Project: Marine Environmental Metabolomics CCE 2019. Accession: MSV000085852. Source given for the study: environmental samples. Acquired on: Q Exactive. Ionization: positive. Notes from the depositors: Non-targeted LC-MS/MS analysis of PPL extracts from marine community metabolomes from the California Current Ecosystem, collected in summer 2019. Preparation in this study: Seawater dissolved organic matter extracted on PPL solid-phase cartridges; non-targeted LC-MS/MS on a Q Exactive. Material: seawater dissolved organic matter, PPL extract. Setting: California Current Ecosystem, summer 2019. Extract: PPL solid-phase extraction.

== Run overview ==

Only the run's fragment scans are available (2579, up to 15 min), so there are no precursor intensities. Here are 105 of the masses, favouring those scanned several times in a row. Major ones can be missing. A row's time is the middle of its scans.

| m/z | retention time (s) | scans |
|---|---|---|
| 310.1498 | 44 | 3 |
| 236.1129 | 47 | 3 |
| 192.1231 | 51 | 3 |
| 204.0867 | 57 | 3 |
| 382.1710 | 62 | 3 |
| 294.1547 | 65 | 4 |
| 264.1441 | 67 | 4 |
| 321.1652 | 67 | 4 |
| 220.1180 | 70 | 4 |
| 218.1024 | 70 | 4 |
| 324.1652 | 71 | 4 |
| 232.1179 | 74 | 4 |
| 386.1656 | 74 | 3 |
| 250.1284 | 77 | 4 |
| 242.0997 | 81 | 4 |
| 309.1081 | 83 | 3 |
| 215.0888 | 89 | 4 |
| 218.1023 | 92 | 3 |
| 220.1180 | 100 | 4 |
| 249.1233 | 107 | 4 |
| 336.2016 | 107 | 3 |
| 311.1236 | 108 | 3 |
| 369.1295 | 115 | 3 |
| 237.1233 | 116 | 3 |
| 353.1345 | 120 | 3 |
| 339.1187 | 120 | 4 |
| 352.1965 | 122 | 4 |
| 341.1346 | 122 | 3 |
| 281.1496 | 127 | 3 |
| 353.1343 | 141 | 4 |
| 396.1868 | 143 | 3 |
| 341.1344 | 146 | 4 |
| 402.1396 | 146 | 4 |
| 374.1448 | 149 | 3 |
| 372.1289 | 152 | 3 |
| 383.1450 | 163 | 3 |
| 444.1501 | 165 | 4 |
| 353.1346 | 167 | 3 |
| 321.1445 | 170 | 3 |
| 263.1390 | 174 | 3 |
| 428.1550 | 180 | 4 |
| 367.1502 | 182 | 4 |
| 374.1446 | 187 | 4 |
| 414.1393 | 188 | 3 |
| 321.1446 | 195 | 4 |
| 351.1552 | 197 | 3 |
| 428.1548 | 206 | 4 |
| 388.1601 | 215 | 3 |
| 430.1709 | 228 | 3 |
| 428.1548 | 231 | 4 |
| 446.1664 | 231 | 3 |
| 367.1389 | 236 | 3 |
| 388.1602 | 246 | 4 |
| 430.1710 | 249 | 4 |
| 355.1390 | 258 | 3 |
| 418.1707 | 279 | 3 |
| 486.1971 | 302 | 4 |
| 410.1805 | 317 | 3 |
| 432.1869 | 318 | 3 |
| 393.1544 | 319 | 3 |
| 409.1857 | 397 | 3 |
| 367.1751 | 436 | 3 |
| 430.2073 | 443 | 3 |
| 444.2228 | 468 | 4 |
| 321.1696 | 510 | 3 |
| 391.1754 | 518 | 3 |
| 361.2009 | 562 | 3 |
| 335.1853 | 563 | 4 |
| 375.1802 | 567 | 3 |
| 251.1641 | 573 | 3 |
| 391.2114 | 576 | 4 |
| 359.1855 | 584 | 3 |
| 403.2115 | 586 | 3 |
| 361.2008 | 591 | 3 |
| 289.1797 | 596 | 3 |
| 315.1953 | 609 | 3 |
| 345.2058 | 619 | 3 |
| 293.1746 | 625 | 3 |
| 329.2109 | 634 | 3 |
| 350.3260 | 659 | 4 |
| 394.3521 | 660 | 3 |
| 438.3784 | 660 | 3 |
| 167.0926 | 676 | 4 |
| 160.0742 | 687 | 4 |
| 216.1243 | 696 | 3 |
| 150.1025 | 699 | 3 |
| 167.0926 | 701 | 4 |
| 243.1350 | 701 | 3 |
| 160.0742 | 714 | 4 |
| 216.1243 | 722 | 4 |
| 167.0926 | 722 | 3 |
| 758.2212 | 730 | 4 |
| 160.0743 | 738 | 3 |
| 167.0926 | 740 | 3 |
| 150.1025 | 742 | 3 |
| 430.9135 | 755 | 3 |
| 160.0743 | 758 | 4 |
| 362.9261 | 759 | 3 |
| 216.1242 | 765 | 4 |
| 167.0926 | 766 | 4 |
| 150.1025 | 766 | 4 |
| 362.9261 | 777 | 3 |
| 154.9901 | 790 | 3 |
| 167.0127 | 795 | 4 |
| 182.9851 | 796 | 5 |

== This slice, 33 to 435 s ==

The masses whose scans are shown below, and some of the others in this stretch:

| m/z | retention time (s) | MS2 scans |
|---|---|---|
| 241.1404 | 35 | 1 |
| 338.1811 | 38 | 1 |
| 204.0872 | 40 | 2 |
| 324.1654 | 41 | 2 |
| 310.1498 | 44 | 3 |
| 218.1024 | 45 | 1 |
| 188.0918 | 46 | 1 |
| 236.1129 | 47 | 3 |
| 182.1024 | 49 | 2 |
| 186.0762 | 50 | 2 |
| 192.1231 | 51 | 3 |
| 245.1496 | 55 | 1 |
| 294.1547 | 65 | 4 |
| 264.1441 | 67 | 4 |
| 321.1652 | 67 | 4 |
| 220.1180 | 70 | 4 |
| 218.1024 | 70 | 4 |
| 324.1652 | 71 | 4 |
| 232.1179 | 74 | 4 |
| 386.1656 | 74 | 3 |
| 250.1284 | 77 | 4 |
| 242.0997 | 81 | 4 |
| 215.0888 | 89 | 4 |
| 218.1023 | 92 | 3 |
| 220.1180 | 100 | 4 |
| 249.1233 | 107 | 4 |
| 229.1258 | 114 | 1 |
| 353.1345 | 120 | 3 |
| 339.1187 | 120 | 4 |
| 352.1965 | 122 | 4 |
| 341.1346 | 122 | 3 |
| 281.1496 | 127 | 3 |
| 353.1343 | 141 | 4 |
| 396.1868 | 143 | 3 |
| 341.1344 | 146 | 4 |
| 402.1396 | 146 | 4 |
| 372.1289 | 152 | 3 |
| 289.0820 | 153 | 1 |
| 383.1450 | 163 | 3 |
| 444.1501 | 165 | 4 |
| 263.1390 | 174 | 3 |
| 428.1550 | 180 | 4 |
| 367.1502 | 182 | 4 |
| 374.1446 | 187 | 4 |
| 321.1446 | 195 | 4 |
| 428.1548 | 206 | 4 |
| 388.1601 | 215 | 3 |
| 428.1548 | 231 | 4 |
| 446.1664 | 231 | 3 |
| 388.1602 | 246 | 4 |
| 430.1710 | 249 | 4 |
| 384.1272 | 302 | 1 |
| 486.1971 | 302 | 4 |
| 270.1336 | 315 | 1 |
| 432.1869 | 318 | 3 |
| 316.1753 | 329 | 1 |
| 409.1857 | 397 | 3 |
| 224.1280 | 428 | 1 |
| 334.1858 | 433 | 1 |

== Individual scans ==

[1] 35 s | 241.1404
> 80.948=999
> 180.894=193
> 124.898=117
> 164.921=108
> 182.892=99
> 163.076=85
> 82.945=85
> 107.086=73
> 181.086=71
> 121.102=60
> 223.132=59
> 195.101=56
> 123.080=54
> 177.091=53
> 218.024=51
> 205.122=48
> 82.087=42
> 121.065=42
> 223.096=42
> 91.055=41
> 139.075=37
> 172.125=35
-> No confident match or formula.

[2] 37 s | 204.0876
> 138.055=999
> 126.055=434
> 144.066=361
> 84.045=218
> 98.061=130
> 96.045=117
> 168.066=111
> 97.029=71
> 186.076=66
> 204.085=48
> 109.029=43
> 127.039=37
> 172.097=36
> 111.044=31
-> Composition C8H14NO5+; not identified further.
Assigned peaks:
- 84.045 = C4H6NO+
- 96.045 = C5H6NO+
- 97.029 = C5H5O2+
- 98.061 = C5H8NO+
- 109.029 = C6H5O2+
- 126.055 = C6H8NO2+ loss of C2H6O3
- 138.055 = C7H8NO2+
- 144.066 = C6H10NO3+ loss of C2H4O2
- 168.066 = C8H10NO3+ loss of 2 H2O
- 186.076 = C8H12NO4+ loss of H2O
- 204.085 = precursor

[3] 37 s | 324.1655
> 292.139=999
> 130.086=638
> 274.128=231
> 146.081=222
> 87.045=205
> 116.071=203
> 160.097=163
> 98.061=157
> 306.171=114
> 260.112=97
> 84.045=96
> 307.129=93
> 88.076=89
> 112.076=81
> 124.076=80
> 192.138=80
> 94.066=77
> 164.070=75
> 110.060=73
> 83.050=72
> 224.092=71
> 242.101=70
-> C13H26NO8+; most likely C13H25NO8 as [M+H]+. No structure assigned.
Assigned peaks:
- 83.050 = C5H7O+
- 84.045 = C4H6NO+
- 87.045 = C4H7O2+
- 88.076 = C4H10NO+
- 94.066 = C6H8N+
- 98.061 = C5H8NO+
- 110.060 = C6H8NO+
- 112.076 = C6H10NO+
- 116.071 = C5H10NO2+
- 124.076 = C7H10NO+
- 130.086 = C6H12NO2+
- 146.081 = C6H12NO3+
- 160.097 = C7H14NO3+
- 164.070 = C9H10NO2+
- 192.138 = C12H18NO+
- 224.092 = C11H14NO4+
- 274.128 = C12H20NO6+
- 292.139 = C12H22NO7+ loss of CH4O

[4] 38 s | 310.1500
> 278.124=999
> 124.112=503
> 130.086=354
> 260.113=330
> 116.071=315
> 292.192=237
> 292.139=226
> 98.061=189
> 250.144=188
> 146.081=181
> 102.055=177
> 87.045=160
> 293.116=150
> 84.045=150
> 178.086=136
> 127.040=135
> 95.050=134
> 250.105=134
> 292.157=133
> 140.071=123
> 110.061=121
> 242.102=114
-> Best ion formula, uncertain: C12H24NO8+.
Assigned peaks:
- 84.045 = C4H6NO+
- 87.045 = C4H7O2+
- 95.050 = C6H7O+
- 98.061 = C5H8NO+
- 102.055 = C4H8NO2+
- 110.061 = C6H8NO+
- 116.071 = C5H10NO2+
- 124.112 = C8H14N+
- 127.040 = C6H7O3+
- 130.086 = C6H12NO2+
- 140.071 = C7H10NO2+
- 146.081 = C6H12NO3+
- 178.086 = C10H12NO2+
- 260.113 = C11H18NO6+
- 278.124 = C11H20NO7+ loss of CH4O
- 292.139 = C12H22NO7+ loss of H2O

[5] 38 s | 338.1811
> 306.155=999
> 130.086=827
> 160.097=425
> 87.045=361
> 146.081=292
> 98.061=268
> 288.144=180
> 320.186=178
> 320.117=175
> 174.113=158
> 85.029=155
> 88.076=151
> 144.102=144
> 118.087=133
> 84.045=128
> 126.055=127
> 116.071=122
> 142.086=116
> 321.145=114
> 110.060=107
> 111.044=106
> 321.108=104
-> C14H28NO8+; most likely C14H27NO8 as [M+H]+. No structure assigned.
Assigned peaks:
- 84.045 = C4H6NO+
- 85.029 = C4H5O2+
- 87.045 = C4H7O2+
- 88.076 = C4H10NO+
- 98.061 = C5H8NO+
- 110.060 = C6H8NO+
- 111.044 = C6H7O2+
- 116.071 = C5H10NO2+
- 118.087 = C5H12NO2+
- 126.055 = C6H8NO2+
- 130.086 = C6H12NO2+
- 142.086 = C7H12NO2+
- 144.102 = C7H14NO2+
- 146.081 = C6H12NO3+
- 160.097 = C7H14NO3+
- 174.113 = C8H16NO3+
- 288.144 = C13H22NO6+
- 306.155 = C13H24NO7+ loss of CH4O

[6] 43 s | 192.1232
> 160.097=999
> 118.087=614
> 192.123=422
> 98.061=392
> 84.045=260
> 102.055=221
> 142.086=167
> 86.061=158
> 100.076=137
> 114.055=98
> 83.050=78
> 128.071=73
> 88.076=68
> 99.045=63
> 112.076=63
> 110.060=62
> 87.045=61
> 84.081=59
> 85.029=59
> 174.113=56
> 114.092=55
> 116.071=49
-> Composition C8H18NO4+; not identified further.
Assigned peaks:
- 83.050 = C5H7O+
- 84.045 = C4H6NO+
- 84.081 = C5H10N+
- 85.029 = C4H5O2+
- 86.061 = C4H8NO+
- 87.045 = C4H7O2+
- 88.076 = C4H10NO+
- 98.061 = C5H8NO+
- 99.045 = C5H7O2+
- 100.076 = C5H10NO+ loss of C3H8O3
- 102.055 = C4H8NO2+ loss of C4H10O2
- 110.060 = C6H8NO+
- 112.076 = C6H10NO+
- 114.055 = C5H8NO2+
- 114.092 = C6H12NO+ loss of C2H6O3
- 116.071 = C5H10NO2+ loss of C3H8O2
- 118.087 = C5H12NO2+ loss of C3H6O2
- 128.071 = C6H10NO2+
- 142.086 = C7H12NO2+
- 160.097 = C7H14NO3+ loss of CH4O
- 174.113 = C8H16NO3+ loss of H2O
- 192.123 = precursor

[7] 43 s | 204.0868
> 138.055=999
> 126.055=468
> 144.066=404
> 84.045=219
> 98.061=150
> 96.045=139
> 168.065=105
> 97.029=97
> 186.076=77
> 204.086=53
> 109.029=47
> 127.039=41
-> Composition C8H14NO5+; not identified further. Class: Organooxygen compounds. May be an in-source fragment.
Assigned peaks:
- 84.045 = C4H6NO+
- 96.045 = C5H6NO+
- 97.029 = C5H5O2+
- 98.061 = C5H8NO+
- 109.029 = C6H5O2+
- 126.055 = C6H8NO2+ loss of C2H6O3
- 127.039 = C6H7O3+ loss of C2H7NO2
- 138.055 = C7H8NO2+
- 144.066 = C6H10NO3+ loss of C2H4O2
- 168.065 = C8H10NO3+ loss of 2 H2O
- 186.076 = C8H12NO4+ loss of H2O
- 204.086 = precursor

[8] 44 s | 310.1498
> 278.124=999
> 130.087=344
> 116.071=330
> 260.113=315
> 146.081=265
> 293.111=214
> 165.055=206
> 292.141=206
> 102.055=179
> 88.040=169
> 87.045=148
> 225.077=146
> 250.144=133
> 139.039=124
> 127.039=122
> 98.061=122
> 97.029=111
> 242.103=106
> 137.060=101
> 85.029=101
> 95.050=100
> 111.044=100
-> Composition C12H24NO8+; not identified further.
Assigned peaks:
- 85.029 = C4H5O2+
- 87.045 = C4H7O2+
- 88.040 = C3H6NO2+
- 95.050 = C6H7O+
- 97.029 = C5H5O2+
- 98.061 = C5H8NO+
- 102.055 = C4H8NO2+
- 111.044 = C6H7O2+
- 116.071 = C5H10NO2+
- 127.039 = C6H7O3+
- 130.087 = C6H12NO2+
- 137.060 = C8H9O2+
- 139.039 = C7H7O3+
- 146.081 = C6H12NO3+
- 165.055 = C9H9O3+
- 225.077 = C11H13O5+
- 242.103 = C11H16NO5+
- 260.113 = C11H18NO6+
- 278.124 = C11H20NO7+ loss of CH4O
- 292.141 = C12H22NO7+ loss of H2O

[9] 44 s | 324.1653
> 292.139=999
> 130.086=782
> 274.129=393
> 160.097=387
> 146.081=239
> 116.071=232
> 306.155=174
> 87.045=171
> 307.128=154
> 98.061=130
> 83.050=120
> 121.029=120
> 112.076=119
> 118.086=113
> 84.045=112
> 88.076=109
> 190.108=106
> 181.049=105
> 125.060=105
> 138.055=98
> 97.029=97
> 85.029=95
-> Composition C13H26NO8+; not identified further.
Assigned peaks:
- 83.050 = C5H7O+
- 84.045 = C4H6NO+
- 85.029 = C4H5O2+
- 87.045 = C4H7O2+
- 88.076 = C4H10NO+
- 97.029 = C5H5O2+
- 98.061 = C5H8NO+
- 112.076 = C6H10NO+
- 116.071 = C5H10NO2+
- 118.086 = C5H12NO2+
- 121.029 = C7H5O2+
- 125.060 = C7H9O2+
- 130.086 = C6H12NO2+
- 138.055 = C7H8NO2+
- 146.081 = C6H12NO3+
- 160.097 = C7H14NO3+
- 190.108 = C8H16NO4+
- 274.129 = C12H20NO6+
- 292.139 = C12H22NO7+ loss of CH4O
- 306.155 = C13H24NO7+ loss of H2O

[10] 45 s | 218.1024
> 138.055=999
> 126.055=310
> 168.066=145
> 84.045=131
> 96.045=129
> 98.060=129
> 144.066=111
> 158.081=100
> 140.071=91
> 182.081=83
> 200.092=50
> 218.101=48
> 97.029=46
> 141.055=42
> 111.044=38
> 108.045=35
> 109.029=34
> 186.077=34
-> Composition C9H16NO5+; not identified further.
Assigned peaks:
- 84.045 = C4H6NO+
- 96.045 = C5H6NO+
- 97.029 = C5H5O2+
- 98.060 = C5H8NO+
- 126.055 = C6H8NO2+ loss of C3H8O3
- 138.055 = C7H8NO2+
- 140.071 = C7H10NO2+ loss of C2H6O3
- 141.055 = C7H9O3+ loss of C2H7NO2
- 144.066 = C6H10NO3+ loss of C3H6O2
- 158.081 = C7H12NO3+ loss of C2H4O2
- 168.066 = C8H10NO3+
- 182.081 = C9H12NO3+ loss of 2 H2O
- 200.092 = C9H14NO4+ loss of H2O
- 218.101 = precursor

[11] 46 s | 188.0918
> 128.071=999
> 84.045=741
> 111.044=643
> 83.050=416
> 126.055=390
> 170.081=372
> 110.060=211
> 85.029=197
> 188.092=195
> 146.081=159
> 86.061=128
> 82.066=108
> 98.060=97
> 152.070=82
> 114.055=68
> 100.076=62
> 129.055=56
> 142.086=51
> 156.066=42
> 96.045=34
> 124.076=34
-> Composition C8H14NO4+; not identified further.
Assigned peaks:
- 82.066 = C5H8N+
- 83.050 = C5H7O+
- 84.045 = C4H6NO+
- 85.029 = C4H5O2+
- 86.061 = C4H8NO+
- 98.060 = C5H8NO+ loss of C3H6O3
- 100.076 = C5H10NO+ loss of C3H4O3
- 110.060 = C6H8NO+ loss of C2H6O3
- 111.044 = C6H7O2+ loss of C2H7NO2
- 114.055 = C5H8NO2+ loss of C3H6O2
- 126.055 = C6H8NO2+ loss of C2H6O2
- 128.071 = C6H10NO2+ loss of C2H4O2
- 129.055 = C6H9O3+ loss of C2H5NO
- 142.086 = C7H12NO2+ loss of CH2O2
- 146.081 = C6H12NO3+ loss of C2H2O
- 156.066 = C7H10NO3+ loss of CH4O
- 170.081 = C8H12NO3+ loss of H2O
- 188.092 = precursor

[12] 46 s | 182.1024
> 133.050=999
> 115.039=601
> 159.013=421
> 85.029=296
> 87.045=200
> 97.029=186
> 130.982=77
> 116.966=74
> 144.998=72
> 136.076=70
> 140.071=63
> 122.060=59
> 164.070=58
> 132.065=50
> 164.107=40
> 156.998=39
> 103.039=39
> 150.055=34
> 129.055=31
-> C6H16NO5+; most likely C6H12O5 as [M+NH4]+. No structure assigned.
Assigned peaks:
- 85.029 = C4H5O2+
- 87.045 = C4H7O2+
- 97.029 = C5H5O2+
- 115.039 = C5H7O3+
- 133.050 = C5H9O4+
Candidates for C6H12O5 [M+NH4]+, with the chance of each:
- Methyl alpha-arabinofuranoside, COC1OC(CO)C(O)C1O (0.23)
- COC1OCC(O)C(O)C1O (0.21)
- 2-(hydroxymethyl)-2-methoxyoxolane-3,4-diol, COC1(CO)OCC(O)C1O (0.03)
- 4-(hydroxymethyl)-2-methoxyoxolane-3,4-diol, COC1OCC(O)(CO)C1O (in silico) (0.03)
- not listed (0.50)

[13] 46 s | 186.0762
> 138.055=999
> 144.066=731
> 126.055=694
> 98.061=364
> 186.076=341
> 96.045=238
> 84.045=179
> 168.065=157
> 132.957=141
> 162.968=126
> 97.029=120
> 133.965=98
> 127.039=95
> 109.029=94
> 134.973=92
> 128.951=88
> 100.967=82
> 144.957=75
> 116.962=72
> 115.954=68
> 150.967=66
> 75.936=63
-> Composition C8H12NO4+; not identified further. May be an in-source fragment.
Assigned peaks:
- 84.045 = C4H6NO+
- 96.045 = C5H6NO+ loss of C3H6O3
- 97.029 = C5H5O2+ loss of C3H7NO2
- 98.061 = C5H8NO+ loss of C3H4O3
- 109.029 = C6H5O2+ loss of C2H7NO2
- 126.055 = C6H8NO2+ loss of C2H4O2
- 127.039 = C6H7O3+ loss of C2H5NO
- 138.055 = C7H8NO2+ loss of CH4O2
- 144.066 = C6H10NO3+ loss of C2H2O
- 168.065 = C8H10NO3+ loss of H2O
- 186.076 = precursor

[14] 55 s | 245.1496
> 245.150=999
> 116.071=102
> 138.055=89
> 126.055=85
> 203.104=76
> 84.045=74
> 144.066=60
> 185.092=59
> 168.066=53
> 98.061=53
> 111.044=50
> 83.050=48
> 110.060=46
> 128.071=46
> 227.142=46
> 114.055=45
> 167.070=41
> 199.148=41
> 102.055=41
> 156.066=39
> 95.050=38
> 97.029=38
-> Composition C11H21N2O4+; not identified further.
Assigned peaks:
- 83.050 = C5H7O+
- 84.045 = C4H6NO+
- 95.050 = C6H7O+
- 97.029 = C5H5O2+
- 98.061 = C5H8NO+
- 102.055 = C4H8NO2+
- 110.060 = C6H8NO+
- 111.044 = C6H7O2+
- 114.055 = C5H8NO2+
- 116.071 = C5H10NO2+
- 126.055 = C6H8NO2+
- 128.071 = C6H10NO2+
- 144.066 = C6H10NO3+
- 156.066 = C7H10NO3+ loss of C4H11NO
- 167.070 = C9H11O3+
- 168.066 = C8H10NO3+
- 185.092 = C8H13N2O3+ loss of C3H8O
- 245.150 = precursor

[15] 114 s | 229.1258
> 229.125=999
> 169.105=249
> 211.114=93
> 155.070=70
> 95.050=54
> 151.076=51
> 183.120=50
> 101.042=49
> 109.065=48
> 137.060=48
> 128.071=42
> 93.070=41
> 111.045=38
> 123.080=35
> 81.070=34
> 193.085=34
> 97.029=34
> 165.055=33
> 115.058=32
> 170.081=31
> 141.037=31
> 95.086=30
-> Composition C12H21O2S+; not identified further.
Assigned peaks:
- 81.070 = C6H9+
- 93.070 = C7H9+
- 95.050 = C6H7O+
- 95.086 = C7H11+
- 97.029 = C5H5O2+
- 101.042 = C5H9S+
- 109.065 = C7H9O+
- 111.045 = C6H7O2+
- 115.058 = C6H11S+
- 123.080 = C8H11O+
- 137.060 = C8H9O2+
- 141.037 = C7H9OS+ loss of C5H12O
- 151.076 = C9H11O2+
- 169.105 = C10H17S+ loss of C2H4O2
- 183.120 = C11H19S+ loss of CH2O2
- 229.125 = precursor

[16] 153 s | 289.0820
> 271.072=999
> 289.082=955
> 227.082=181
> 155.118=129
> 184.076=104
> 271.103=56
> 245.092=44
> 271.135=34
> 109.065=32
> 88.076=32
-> Precursor ion composition C14H13N2O5+; no structure assigned.
Assigned peaks:
- 184.076 = C12H10NO+
- 227.082 = C13H11N2O2+ loss of CH2O3
- 245.092 = C13H13N2O3+ loss of CO2
- 271.072 = C14H11N2O4+ loss of H2O
- 289.082 = precursor

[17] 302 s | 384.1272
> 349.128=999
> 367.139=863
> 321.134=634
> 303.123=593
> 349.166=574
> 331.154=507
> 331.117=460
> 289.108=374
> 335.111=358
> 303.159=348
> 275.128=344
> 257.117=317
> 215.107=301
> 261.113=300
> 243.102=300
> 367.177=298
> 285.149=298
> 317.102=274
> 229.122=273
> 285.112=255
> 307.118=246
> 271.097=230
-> Not annotated.

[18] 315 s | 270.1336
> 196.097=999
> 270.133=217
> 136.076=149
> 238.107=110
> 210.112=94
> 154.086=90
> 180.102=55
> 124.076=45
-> Composition C13H20NO5+; not identified further.
Assigned peaks:
- 124.076 = C7H10NO+
- 136.076 = C8H10NO+
- 154.086 = C8H12NO2+
- 180.102 = C10H14NO2+ loss of C3H6O3
- 196.097 = C10H14NO3+ loss of C3H6O2
- 210.112 = C11H16NO3+ loss of C2H4O2
- 238.107 = C12H16NO4+ loss of CH4O
- 270.133 = precursor

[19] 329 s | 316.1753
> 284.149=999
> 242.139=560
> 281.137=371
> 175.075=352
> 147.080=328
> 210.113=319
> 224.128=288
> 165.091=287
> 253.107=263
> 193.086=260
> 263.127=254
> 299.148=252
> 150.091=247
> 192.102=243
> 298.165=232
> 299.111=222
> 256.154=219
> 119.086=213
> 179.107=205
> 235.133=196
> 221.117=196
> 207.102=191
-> Composition C15H26NO6+; not identified further.
Assigned peaks:
- 119.086 = C9H11+
- 147.080 = C10H11O+
- 150.091 = C9H12NO+
- 165.091 = C10H13O2+
- 179.107 = C11H15O2+
- 207.102 = C12H15O3+
- 210.113 = C11H16NO3+
- 221.117 = C13H17O3+
- 224.128 = C12H18NO3+ loss of C3H8O3
- 235.133 = C14H19O3+
- 242.139 = C12H20NO4+ loss of C3H6O2
- 253.107 = C13H17O5+
- 256.154 = C13H22NO4+ loss of C2H4O2
- 284.149 = C14H22NO5+ loss of CH4O
- 298.165 = C15H24NO5+ loss of H2O

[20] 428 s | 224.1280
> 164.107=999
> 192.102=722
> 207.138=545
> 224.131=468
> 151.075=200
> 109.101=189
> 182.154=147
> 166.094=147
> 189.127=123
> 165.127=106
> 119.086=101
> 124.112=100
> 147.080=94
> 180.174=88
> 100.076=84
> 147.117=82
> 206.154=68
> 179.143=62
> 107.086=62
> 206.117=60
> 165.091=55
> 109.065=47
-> Composition C12H18NO3+; not identified further.
Assigned peaks:
- 100.076 = C5H10NO+
- 107.086 = C8H11+
- 109.065 = C7H9O+
- 109.101 = C8H13+
- 119.086 = C9H11+
- 124.112 = C8H14N+
- 147.080 = C10H11O+ loss of C2H7NO2
- 147.117 = C11H15+ loss of CH3NO3
- 151.075 = C9H11O2+ loss of C3H7NO
- 164.107 = C10H14NO+ loss of C2H4O2
- 165.091 = C10H13O2+ loss of C2H5NO
- 165.127 = C11H17O+ loss of CHNO2
- 192.102 = C11H14NO2+ loss of CH4O
- 224.131 = precursor

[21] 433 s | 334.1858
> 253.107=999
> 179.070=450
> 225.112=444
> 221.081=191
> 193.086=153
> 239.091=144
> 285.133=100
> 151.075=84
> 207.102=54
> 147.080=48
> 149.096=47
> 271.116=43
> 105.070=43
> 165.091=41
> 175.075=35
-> C15H28NO7+; most likely C15H24O7 as [M+NH4]+. No structure assigned.
Assigned peaks:
- 105.070 = C8H9+
- 147.080 = C10H11O+
- 149.096 = C10H13O+
- 151.075 = C9H11O2+
- 165.091 = C10H13O2+
- 179.070 = C10H11O3+
- 207.102 = C12H15O3+
- 221.081 = C12H13O4+
- 225.112 = C12H17O4+
- 239.091 = C12H15O5+
- 253.107 = C13H17O5+
- 285.133 = C14H21O6+

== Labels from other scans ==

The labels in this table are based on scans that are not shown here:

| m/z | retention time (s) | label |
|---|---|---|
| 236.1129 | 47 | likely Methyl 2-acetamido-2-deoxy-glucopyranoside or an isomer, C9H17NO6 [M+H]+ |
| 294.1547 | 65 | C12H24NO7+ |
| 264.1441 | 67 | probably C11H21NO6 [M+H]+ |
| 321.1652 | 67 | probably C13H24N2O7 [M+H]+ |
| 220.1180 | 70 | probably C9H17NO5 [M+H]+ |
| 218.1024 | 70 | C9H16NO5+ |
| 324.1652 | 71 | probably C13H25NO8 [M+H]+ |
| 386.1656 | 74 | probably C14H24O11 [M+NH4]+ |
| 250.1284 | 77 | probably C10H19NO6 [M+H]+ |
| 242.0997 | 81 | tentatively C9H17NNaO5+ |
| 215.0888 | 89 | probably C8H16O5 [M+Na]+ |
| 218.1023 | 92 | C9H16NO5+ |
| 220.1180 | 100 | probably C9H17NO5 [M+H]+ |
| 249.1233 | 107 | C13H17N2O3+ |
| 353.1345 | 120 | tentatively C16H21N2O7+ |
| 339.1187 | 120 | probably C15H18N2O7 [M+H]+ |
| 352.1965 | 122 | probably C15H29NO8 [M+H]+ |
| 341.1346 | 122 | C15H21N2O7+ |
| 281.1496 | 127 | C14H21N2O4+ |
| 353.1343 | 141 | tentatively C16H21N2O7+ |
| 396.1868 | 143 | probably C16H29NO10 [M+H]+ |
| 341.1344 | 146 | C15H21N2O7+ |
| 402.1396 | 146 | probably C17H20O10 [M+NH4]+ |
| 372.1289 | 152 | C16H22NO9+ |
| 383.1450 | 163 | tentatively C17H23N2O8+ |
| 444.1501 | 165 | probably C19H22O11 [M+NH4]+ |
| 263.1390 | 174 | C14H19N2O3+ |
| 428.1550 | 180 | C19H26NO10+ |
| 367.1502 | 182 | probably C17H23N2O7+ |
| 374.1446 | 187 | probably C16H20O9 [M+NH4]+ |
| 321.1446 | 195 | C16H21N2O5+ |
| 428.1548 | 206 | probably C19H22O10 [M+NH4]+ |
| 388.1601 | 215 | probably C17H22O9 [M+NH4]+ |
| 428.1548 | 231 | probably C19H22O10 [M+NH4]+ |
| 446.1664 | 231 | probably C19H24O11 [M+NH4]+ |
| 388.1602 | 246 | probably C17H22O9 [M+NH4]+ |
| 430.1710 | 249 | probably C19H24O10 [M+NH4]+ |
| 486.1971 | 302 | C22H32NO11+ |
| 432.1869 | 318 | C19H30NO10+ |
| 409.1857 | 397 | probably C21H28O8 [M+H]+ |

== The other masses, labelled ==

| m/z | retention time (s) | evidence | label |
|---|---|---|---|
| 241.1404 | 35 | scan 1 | unknown |
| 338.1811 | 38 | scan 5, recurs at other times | probably C14H27NO8 [M+H]+ (perhaps background, or a peak's tail) |
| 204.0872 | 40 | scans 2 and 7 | C8H14NO5+ |
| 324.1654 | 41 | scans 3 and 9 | probably C13H25NO8 [M+H]+ |
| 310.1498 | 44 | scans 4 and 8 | tentatively C12H24NO8+ |
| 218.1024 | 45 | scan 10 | C9H16NO5+ |
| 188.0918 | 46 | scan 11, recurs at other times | C8H14NO4+ (perhaps background, or a peak's tail) |
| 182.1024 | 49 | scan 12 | probably C6H12O5 [M+NH4]+ |
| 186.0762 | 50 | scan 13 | C8H12NO4+ |
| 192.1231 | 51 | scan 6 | C8H18NO4+ |
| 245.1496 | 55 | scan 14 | C11H21N2O4+ |
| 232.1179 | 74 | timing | probably [M+H-H2O]+ of the molecule that gives 250.1284 (C10H19NO6) |
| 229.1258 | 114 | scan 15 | C12H21O2S+ |
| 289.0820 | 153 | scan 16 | C14H13N2O5+ |
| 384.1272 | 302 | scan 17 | unknown |
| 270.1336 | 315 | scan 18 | C13H20NO5+ |
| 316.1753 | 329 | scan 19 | C15H26NO6+ |
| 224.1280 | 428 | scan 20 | C12H18NO3+ |
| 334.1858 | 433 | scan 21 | probably C15H24O7 [M+NH4]+ |

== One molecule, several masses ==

- At 77 s, 2 masses probably come from one molecule, C10H19NO6: 250.1284 [M+H]+ and 232.1179 [M+H-H2O]+.